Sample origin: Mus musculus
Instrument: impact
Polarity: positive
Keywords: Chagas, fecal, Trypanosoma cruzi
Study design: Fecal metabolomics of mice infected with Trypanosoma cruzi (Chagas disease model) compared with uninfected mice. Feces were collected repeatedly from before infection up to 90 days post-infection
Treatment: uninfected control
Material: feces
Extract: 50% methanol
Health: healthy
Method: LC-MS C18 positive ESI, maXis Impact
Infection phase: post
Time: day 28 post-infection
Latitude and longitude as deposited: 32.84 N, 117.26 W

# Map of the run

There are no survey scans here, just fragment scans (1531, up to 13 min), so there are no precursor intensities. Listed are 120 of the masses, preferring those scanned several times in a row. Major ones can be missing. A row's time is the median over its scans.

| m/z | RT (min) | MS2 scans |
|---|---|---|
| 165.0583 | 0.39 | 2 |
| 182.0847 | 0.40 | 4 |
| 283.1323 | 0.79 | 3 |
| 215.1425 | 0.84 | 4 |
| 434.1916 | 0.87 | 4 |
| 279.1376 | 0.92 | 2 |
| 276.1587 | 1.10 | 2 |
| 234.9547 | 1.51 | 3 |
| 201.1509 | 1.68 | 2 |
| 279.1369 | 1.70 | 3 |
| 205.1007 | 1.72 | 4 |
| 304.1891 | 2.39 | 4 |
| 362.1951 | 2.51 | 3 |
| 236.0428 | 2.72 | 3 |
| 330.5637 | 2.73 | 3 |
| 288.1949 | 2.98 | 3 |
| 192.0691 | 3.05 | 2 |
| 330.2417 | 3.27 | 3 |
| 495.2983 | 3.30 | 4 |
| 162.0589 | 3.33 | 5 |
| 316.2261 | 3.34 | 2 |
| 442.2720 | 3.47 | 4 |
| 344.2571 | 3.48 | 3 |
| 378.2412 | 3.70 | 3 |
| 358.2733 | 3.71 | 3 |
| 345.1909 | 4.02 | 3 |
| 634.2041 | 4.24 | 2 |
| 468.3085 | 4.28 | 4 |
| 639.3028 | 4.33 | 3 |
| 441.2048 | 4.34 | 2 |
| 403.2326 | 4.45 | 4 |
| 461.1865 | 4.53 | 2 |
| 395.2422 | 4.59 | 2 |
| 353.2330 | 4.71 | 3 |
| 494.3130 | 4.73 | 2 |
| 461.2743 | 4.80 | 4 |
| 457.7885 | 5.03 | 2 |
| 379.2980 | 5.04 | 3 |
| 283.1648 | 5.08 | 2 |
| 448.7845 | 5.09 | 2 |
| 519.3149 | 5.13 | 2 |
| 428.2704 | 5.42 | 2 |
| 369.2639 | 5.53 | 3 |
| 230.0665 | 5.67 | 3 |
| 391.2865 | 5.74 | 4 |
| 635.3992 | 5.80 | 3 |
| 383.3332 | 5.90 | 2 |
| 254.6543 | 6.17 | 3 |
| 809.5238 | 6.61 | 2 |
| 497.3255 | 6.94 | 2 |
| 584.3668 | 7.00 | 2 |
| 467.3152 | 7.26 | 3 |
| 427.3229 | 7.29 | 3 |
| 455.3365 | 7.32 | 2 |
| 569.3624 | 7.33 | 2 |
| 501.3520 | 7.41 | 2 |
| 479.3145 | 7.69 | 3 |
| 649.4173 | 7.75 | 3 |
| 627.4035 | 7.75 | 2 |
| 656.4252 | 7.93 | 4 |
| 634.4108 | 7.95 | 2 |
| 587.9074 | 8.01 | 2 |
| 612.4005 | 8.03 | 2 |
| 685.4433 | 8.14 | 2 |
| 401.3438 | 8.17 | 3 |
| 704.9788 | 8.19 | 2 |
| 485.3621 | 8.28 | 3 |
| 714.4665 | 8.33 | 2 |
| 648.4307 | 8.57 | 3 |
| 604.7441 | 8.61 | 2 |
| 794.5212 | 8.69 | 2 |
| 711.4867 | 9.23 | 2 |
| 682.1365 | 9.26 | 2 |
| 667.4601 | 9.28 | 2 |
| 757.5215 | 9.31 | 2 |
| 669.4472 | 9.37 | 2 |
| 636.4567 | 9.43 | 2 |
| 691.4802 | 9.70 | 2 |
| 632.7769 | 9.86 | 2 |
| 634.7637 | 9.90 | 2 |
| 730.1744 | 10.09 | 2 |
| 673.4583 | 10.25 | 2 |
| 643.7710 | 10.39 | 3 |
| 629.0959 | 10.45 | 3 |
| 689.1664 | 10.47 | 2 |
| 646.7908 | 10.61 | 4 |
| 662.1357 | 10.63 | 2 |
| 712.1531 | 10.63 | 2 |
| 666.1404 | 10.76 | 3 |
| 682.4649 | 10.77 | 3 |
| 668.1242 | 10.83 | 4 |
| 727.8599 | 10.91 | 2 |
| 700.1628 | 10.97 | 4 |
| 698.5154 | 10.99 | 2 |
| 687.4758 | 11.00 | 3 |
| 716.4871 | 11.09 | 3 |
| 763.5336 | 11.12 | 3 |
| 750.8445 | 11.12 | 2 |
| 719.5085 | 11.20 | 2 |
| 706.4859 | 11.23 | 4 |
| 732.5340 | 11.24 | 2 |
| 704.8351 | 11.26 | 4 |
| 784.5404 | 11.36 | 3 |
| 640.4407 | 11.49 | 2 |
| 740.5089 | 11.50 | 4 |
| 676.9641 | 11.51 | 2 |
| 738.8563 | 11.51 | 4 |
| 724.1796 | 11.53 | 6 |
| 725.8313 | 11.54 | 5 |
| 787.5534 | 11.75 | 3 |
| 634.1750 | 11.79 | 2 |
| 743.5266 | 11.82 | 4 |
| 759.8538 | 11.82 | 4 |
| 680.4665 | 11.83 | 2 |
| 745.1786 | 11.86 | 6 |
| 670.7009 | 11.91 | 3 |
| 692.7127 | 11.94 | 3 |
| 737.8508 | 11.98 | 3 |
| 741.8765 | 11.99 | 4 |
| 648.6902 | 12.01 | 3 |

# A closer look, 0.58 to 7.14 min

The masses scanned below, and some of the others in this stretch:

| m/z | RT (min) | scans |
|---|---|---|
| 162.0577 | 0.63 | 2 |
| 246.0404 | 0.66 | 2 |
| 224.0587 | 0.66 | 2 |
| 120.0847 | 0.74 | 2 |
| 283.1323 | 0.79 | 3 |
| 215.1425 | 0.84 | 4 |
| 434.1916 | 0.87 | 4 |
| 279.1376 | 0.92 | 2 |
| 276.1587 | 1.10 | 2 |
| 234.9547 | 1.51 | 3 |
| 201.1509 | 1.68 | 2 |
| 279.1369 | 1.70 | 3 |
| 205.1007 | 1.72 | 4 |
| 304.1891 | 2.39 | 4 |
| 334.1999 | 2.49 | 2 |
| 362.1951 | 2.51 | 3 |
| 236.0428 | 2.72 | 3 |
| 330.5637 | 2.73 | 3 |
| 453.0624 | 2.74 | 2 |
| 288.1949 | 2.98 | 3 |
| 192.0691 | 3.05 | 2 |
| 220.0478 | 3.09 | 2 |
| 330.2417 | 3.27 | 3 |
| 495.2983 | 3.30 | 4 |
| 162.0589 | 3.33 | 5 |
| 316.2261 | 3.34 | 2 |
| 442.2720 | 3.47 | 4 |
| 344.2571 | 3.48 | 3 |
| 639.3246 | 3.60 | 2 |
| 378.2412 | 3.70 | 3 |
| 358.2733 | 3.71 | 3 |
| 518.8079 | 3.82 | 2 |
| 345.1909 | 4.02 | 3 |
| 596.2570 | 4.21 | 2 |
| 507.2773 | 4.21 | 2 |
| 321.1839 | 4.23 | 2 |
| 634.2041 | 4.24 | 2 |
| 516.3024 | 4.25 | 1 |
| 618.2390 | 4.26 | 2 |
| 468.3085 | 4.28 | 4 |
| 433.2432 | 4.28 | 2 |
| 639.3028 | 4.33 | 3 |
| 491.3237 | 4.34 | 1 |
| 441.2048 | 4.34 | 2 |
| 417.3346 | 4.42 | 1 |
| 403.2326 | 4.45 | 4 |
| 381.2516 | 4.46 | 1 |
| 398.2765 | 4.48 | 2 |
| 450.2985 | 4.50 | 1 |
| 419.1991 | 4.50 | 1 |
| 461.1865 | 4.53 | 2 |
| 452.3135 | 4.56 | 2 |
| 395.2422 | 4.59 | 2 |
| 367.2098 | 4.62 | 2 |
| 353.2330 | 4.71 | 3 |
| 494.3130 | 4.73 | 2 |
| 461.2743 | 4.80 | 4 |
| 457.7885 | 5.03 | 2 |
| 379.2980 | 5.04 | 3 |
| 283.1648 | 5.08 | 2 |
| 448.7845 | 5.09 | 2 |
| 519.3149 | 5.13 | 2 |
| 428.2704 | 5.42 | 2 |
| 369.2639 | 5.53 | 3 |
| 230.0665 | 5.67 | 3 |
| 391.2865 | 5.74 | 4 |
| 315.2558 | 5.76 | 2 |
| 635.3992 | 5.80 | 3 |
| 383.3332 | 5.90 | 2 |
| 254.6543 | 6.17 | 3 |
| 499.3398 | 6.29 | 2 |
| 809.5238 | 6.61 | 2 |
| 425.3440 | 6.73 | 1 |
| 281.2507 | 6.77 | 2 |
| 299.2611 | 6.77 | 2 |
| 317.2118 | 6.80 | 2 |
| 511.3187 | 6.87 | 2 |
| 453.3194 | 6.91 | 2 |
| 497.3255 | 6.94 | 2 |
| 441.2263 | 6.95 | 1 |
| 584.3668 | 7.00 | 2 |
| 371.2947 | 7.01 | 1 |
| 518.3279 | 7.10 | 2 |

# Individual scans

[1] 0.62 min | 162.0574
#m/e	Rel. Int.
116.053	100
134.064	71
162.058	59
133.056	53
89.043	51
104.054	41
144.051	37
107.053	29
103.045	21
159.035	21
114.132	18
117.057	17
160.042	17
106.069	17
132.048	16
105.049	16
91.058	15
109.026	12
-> C6H12NO2S+; most likely C6H11NO2S as [M+H]+. No structure assigned. (p = 0.85).
Peak formulas, by exact mass: 89.043 C4H9S+; 91.058 C4H11S+; 104.054 C4H10NS+; 106.069 C4H12NS+; 107.053 C4H11OS+; 116.053 C5H10NS+; 132.048 C5H10NOS+; 134.064 C5H12NOS+; 162.058 C6H12NO2S+ precursor

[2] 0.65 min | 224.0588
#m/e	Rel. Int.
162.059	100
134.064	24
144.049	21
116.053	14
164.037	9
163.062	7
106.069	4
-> Tentative composition C7H14NO5S+. Another ion of the same compound would help confirm this. (p = 0.53).
Peak formulas, by exact mass: 106.069 C4H12NS+; 116.053 C5H10NS+; 134.064 C5H12NOS+; 144.049 C6H10NOS+; 162.059 C6H12NO2S+; 164.037 C5H10NO3S+

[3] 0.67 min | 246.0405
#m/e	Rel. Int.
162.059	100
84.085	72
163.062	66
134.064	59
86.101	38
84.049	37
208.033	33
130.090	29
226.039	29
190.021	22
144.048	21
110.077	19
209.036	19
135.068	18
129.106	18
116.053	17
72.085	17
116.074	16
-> Tentative composition C10H9NNaO5+. Another ion of the same compound would help confirm this. Much of the strong signal is not assigned to this ion.

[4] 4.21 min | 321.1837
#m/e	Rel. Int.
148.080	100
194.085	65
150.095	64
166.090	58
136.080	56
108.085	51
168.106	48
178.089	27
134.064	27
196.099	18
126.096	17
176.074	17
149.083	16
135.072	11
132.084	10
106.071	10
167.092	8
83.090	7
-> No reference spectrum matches. Formula candidates: C14H29N2O4S+ 0.21.

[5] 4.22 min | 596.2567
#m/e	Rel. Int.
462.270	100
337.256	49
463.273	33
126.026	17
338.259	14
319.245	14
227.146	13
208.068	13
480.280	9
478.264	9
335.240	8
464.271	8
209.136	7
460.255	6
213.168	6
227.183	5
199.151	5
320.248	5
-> Tentatively 3-Sulfocholyltaurine, CC(CCC(=O)NCCS(=O)(=O)O)C1CCC2C3C(O)CC4CC(OS(=O)(=O)O)CCC4(C)C3CC(O)C12C or a related isomer (C26H45NO10S2, [M+H]+). (p = 0.52). Likely class: Steroids and steroid derivatives.
Peak formulas, by exact mass: 209.136 C13H21S+; 213.168 C13H25S+; 227.183 C14H27S+
Structure candidates for C26H45NO10S2 [M+H]+, most likely first: 3-Sulfocholyltaurine, CC(CCC(=O)NCCS(=O)(=O)O)C1CCC2C3C(O)CC4CC(OS(=O)(=O)O)CCC4(C)C3CC(O)C12C, p=40%; CC(CCC(=O)NCCS(=O)(=O)O)C1CCC2C3C(OS(=O)(=O)O)CC4CC(O)CCC4(C)C3CC(O)C12C, p=13%; CC(CCC(=O)NCCS(=O)(=O)O)C1CCC2C3C(OS(=O)(=O)O)C(O)C4CC(O)CCC4(C)C3CCC12C, p=6%; other, p=41%

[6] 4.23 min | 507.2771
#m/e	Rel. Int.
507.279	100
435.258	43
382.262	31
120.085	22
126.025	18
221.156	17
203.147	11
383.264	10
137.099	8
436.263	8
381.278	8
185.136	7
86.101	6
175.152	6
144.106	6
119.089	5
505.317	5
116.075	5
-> Tentative composition C23H43N2O8S+. (p = 0.51).
Peak formulas, by exact mass: 119.089 C6H15S+; 120.085 C5H14NS+; 185.136 C11H21S+; 203.147 C11H23OS+; 435.258 C20H39N2O6S+; 507.279 C23H43N2O8S+ precursor

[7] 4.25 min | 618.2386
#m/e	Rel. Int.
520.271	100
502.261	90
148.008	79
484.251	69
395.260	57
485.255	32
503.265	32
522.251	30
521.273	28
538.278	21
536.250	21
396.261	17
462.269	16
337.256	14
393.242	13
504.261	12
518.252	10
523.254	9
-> Appears at about the same time as scan 5, and together they fit one molecule, C26H45NO10S2, as [M+H]+ there and [M+Na]+ here. Tentatively 3-Sulfocholyltaurine, CC(CCC(=O)NCCS(=O)(=O)O)C1CCC2C3C(O)CC4CC(OS(=O)(=O)O)CCC4(C)C3CC(O)C12C or a related isomer (C26H45NO10S2, [M+Na]+). (p = 0.51). Likely class: Steroids and steroid derivatives.
Peak formulas, by exact mass: 148.008 C4H6NO3S+; 520.271 C26H43NNaO6S+; 522.251 C25H41NNaO7S+
Structure candidates for C26H45NO10S2 [M+Na]+, most likely first: 3-Sulfocholyltaurine, CC(CCC(=O)NCCS(=O)(=O)O)C1CCC2C3C(O)CC4CC(OS(=O)(=O)O)CCC4(C)C3CC(O)C12C, p=13%; CC(CCC(=O)NCCS(=O)(=O)O)C1CCC2C3C(OS(=O)(=O)O)CC4CC(O)CCC4(C)C3CC(O)C12C, p=9%; CC(CCC(=O)NCCS(=O)(=O)O)C1CCC2C3C(OS(=O)(=O)O)C(O)C4CC(O)CCC4(C)C3CCC12C, p=7%; other, p=71%

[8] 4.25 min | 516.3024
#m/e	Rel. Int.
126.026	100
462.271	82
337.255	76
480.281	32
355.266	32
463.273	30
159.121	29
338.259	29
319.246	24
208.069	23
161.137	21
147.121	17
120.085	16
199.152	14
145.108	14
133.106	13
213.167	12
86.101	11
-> C26H46NO7S+; most likely C26H45NO7S as [M+H]+. No structure assigned. (p = 0.87). Likely class: Steroids and steroid derivatives.
Peak formulas, by exact mass: 120.085 C5H14NS+; 133.106 C7H17S+; 147.121 C8H19S+; 159.121 C9H19S+; 161.137 C9H21S+; 199.152 C12H23S+; 213.167 C13H25S+; 337.255 C24H33O+; 462.271 C26H40NO4S+; 480.281 C26H42NO5S+
Structure candidates for C26H45NO7S [M+H]+, most likely first: taurohyocholic acid, CC(CCC(=O)NCCS(=O)(=O)O)C1CCC2C3C(O)C(O)C4CC(O)CCC4(C)C3CCC12C, p=49%; CC(CCC(=O)NCCS(=O)(=O)O)C1CCC2C3(O)CCC4CC(O)CCC4(C)C3CC(O)C12C, p=7%; other, p=44%

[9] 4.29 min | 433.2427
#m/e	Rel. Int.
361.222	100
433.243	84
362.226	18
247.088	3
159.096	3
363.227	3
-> C19H38NaO9+; most likely C19H38O9 as [M+Na]+. No structure assigned. (p = 0.72). Likely class: Carboxylic acids and derivatives.
Structure candidates for C19H38O9 [M+Na]+, most likely first: CCCCOCCOCCOCCOCCOCCOCCOCCC(=O)O, p=23%; other, p=77%

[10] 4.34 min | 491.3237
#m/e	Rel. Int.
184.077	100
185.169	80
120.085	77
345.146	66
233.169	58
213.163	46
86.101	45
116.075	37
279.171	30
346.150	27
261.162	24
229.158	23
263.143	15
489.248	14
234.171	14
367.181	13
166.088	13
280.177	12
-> C26H43N4O5+; most likely C26H42N4O5 as [M+H]+. No structure assigned. Much of the strong signal is not assigned to this ion.

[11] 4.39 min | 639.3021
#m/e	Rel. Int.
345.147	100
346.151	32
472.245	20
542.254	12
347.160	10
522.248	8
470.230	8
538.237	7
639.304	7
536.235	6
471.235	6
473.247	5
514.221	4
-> Tentative composition C33H43N4O9+. This scan alone may not settle the call. (p = 0.63).
Peak formulas, by exact mass: 345.147 C18H21N2O5+; 470.230 C25H32N3O6+; 471.235 C22H35N2O9+; 536.235 C30H34NO8+; 538.237 C32H32N3O5+; 542.254 C28H36N3O8+; 639.304 C33H43N4O9+ precursor

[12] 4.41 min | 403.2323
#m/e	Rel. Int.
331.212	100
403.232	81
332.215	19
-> C18H36NaO8+; most likely C18H36O8 as [M+Na]+. No structure assigned. (p = 0.85)

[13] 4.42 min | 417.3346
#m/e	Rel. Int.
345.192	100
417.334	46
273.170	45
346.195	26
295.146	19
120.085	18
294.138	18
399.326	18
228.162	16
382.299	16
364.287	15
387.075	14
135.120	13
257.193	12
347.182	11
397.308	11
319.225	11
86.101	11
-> Tentative composition C27H45O3+. This scan alone may not settle the call. Much of the strong signal is not assigned to this ion.

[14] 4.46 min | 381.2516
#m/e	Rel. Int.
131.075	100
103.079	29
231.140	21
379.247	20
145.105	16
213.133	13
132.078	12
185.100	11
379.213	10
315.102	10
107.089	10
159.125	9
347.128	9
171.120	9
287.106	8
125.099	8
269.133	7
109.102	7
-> Comes out with scan 12, and together they fit one molecule, C18H36O8, as [M+Na]+ there and [M+H]+ here. So this ion is probably C18H37O8+.

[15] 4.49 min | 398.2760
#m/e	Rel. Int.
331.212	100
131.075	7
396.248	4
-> Comes out with scan 12, and the two masses fit one molecule, C18H36O8, as [M+Na]+ there and [M+NH4]+ here. The ion is then C18H40NO8+.
Peak formulas, by exact mass: 331.212 C17H31O6+

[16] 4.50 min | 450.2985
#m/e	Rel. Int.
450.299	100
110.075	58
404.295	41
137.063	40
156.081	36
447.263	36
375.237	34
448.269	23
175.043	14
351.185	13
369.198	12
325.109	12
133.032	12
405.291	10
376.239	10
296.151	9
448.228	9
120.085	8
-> Tentative composition C24H40N3O5+. This scan alone may not settle the call.

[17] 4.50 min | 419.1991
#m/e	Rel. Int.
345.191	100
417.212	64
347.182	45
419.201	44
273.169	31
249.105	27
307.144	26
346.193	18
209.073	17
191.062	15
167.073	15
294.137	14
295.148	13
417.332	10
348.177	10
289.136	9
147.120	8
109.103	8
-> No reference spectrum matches. No formula scored well.

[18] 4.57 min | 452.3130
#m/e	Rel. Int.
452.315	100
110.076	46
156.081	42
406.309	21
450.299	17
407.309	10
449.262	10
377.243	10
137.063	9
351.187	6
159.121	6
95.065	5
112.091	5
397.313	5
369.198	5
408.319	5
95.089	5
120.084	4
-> Composition C24H42N3O5+; not identified further. This scan alone may not settle the call.

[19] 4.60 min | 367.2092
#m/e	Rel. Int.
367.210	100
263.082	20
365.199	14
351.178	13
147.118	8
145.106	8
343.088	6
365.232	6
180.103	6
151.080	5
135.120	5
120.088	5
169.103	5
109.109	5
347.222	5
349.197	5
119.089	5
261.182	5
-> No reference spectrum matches. No formula scored well.

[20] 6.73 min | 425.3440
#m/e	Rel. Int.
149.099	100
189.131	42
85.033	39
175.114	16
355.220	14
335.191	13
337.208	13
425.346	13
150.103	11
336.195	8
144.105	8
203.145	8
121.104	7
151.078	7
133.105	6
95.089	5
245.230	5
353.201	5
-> Tentative composition C29H45O2+. Much of the strong signal is not assigned to this ion.

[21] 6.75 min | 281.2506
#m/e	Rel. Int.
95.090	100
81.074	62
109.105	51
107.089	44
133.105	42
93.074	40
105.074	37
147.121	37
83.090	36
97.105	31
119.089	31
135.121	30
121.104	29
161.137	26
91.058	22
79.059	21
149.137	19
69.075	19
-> Tentative composition C18H33O2+. This scan alone may not settle the call. Much of the strong signal is not assigned to this ion.

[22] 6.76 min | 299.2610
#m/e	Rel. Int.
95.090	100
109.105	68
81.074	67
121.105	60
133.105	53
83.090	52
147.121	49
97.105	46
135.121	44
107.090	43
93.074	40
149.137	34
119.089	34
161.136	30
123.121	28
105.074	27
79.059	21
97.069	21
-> Composition C18H35O3+; not identified further. This scan alone may not settle the call. Much of the strong signal is not assigned to this ion.

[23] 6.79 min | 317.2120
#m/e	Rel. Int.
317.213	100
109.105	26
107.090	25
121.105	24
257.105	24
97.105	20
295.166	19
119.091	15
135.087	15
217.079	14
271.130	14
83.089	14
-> Composition C20H29O3+; not identified further. This scan alone may not settle the call. Much of the strong signal is not assigned to this ion.

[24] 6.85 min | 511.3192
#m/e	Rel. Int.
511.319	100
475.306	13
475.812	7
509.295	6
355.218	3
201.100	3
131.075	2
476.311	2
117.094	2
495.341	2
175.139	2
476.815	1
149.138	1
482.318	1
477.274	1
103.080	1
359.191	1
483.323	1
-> Tentative composition C26H49NaO6P+. Another ion of the same compound would help confirm this.

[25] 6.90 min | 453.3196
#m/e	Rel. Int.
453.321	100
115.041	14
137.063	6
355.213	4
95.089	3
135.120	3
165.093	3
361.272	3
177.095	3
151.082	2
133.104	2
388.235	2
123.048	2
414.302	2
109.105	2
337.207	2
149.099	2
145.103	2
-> Composition C24H46NaO6+; not identified further. This scan alone may not settle the call.

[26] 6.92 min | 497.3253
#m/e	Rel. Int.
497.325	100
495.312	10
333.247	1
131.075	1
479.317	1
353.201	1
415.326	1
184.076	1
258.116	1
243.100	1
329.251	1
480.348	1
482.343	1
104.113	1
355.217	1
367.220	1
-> Tentative composition C29H46NaO5+. This scan alone may not settle the call.

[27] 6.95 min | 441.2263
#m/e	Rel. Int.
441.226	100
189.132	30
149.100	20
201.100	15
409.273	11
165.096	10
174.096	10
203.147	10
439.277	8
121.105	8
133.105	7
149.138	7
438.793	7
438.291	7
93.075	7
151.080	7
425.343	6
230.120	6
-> Composition C24H34NaO6+; not identified further. This scan alone may not settle the call. Much of the strong signal is not assigned to this ion.

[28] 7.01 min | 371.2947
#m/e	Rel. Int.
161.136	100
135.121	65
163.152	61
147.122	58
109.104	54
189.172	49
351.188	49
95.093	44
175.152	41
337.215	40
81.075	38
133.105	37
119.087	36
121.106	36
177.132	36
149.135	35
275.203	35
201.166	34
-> Tentative composition C25H39O2+. This scan alone may not settle the call.

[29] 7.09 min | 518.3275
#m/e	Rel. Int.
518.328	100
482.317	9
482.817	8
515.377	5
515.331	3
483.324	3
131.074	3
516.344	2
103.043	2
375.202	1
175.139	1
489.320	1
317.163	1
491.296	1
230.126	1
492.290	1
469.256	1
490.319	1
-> Tentative composition C26H49NO7P+. This scan alone may not settle the call.

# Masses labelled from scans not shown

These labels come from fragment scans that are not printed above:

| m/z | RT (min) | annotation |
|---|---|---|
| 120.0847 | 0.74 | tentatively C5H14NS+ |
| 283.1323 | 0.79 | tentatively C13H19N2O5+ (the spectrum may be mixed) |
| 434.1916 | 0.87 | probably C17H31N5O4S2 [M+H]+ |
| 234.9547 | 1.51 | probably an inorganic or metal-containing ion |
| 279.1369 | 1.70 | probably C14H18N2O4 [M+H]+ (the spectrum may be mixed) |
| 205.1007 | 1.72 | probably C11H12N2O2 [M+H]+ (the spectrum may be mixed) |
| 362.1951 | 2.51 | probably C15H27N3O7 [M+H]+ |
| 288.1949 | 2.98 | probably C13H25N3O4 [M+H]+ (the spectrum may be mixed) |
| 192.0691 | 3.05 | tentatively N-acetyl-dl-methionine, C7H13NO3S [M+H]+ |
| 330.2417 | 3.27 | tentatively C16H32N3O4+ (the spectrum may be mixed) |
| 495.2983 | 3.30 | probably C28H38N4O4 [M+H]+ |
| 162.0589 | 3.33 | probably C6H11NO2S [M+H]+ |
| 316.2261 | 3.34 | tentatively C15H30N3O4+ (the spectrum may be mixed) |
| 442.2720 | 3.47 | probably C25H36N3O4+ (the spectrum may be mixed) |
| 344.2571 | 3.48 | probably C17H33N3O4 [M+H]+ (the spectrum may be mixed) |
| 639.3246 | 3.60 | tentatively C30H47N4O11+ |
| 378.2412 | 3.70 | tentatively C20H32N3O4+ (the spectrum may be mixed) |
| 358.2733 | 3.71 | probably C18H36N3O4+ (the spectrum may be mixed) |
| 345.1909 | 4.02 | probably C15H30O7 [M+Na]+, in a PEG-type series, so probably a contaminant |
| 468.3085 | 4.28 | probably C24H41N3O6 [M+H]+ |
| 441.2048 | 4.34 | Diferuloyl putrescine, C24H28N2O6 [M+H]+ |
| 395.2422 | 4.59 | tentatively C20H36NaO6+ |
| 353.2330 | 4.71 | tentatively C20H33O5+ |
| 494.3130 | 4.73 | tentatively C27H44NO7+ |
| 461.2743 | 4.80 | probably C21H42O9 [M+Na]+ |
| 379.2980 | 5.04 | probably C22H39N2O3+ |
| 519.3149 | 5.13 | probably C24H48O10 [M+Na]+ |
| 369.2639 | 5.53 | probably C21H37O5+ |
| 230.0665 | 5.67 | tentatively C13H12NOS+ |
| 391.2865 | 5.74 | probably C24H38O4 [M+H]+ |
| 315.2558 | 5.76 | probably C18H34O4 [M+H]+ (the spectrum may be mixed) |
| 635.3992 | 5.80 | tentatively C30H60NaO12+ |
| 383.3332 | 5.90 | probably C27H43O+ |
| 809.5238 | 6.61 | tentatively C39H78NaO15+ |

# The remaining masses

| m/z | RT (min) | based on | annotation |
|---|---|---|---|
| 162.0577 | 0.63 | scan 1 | probably C6H11NO2S [M+H]+ |
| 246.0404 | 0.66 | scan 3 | tentatively C10H9NNaO5+ (the spectrum may be mixed) |
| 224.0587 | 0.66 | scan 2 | tentatively C7H14NO5S+ |
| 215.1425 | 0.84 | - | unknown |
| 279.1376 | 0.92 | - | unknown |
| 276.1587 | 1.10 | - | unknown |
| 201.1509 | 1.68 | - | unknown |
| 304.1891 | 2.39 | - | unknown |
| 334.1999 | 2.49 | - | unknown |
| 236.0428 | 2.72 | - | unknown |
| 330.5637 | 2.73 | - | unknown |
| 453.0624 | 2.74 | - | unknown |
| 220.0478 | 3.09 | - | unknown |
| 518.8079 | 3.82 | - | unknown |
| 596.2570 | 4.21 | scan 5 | tentatively 3-Sulfocholyltaurine or an isomer, C26H45NO10S2 [M+H]+ |
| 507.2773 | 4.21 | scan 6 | tentatively C23H43N2O8S+ |
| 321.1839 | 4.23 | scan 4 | unknown |
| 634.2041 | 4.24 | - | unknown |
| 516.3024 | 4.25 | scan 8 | probably C26H45NO7S [M+H]+ |
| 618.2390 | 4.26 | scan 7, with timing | probably [M+Na]+ of the molecule that gives 596.2570 (tentatively 3-Sulfocholyltaurine or an isomer) |
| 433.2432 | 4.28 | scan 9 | probably C19H38O9 [M+Na]+, in a PEG-type series, so probably a contaminant |
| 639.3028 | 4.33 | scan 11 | tentatively C33H43N4O9+ |
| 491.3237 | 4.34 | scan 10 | probably C26H42N4O5 [M+H]+ (the spectrum may be mixed) |
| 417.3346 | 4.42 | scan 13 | tentatively C27H45O3+ (the spectrum may be mixed) |
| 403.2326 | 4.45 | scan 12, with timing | probably [M+Na]+ of the molecule that gives 398.2765 (C18H36O8) |
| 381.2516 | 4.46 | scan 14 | tentatively C18H37O8+ (the spectrum may be mixed) |
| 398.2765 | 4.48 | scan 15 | probably C18H36O8 [M+NH4]+ |
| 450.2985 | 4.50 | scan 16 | tentatively C24H40N3O5+ |
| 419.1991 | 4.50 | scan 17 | unknown |
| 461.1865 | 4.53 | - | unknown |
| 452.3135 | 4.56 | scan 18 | probably C24H42N3O5+ |
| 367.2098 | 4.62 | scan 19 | unknown |
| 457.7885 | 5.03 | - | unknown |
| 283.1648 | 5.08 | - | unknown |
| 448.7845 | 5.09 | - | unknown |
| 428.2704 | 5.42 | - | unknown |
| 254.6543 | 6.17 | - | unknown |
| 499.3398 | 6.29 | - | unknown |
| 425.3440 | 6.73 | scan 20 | tentatively C29H45O2+ (the spectrum may be mixed) |
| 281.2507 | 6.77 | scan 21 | tentatively C18H33O2+ (the spectrum may be mixed) |
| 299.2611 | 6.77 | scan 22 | probably C18H35O3+ (the spectrum may be mixed) |
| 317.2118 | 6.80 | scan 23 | probably C20H29O3+ (the spectrum may be mixed) |
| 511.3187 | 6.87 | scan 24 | tentatively C26H49NaO6P+ |
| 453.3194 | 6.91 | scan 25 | probably C24H46NaO6+ |
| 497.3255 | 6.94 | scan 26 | tentatively C29H46NaO5+ |
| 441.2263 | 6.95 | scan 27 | probably C24H34NaO6+ (the spectrum may be mixed) |
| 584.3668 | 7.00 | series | probably an ethoxylated polymer, one of a series 44.026 Da apart in neutral mass |
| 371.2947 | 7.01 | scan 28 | tentatively C25H39O2+ |
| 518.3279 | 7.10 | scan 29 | tentatively C26H49NO7P+, in a PEG-type series, so probably a contaminant |

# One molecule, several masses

- At 4.21 min, 2 masses probably come from one molecule, tentatively 3-Sulfocholyltaurine or an isomer (C26H45NO10S2): 596.2570 [M+H]+ and 618.2390 [M+Na]+.
- At 4.48 min, 2 masses probably come from one molecule, C18H36O8: 398.2765 [M+NH4]+ and 403.2326 [M+Na]+.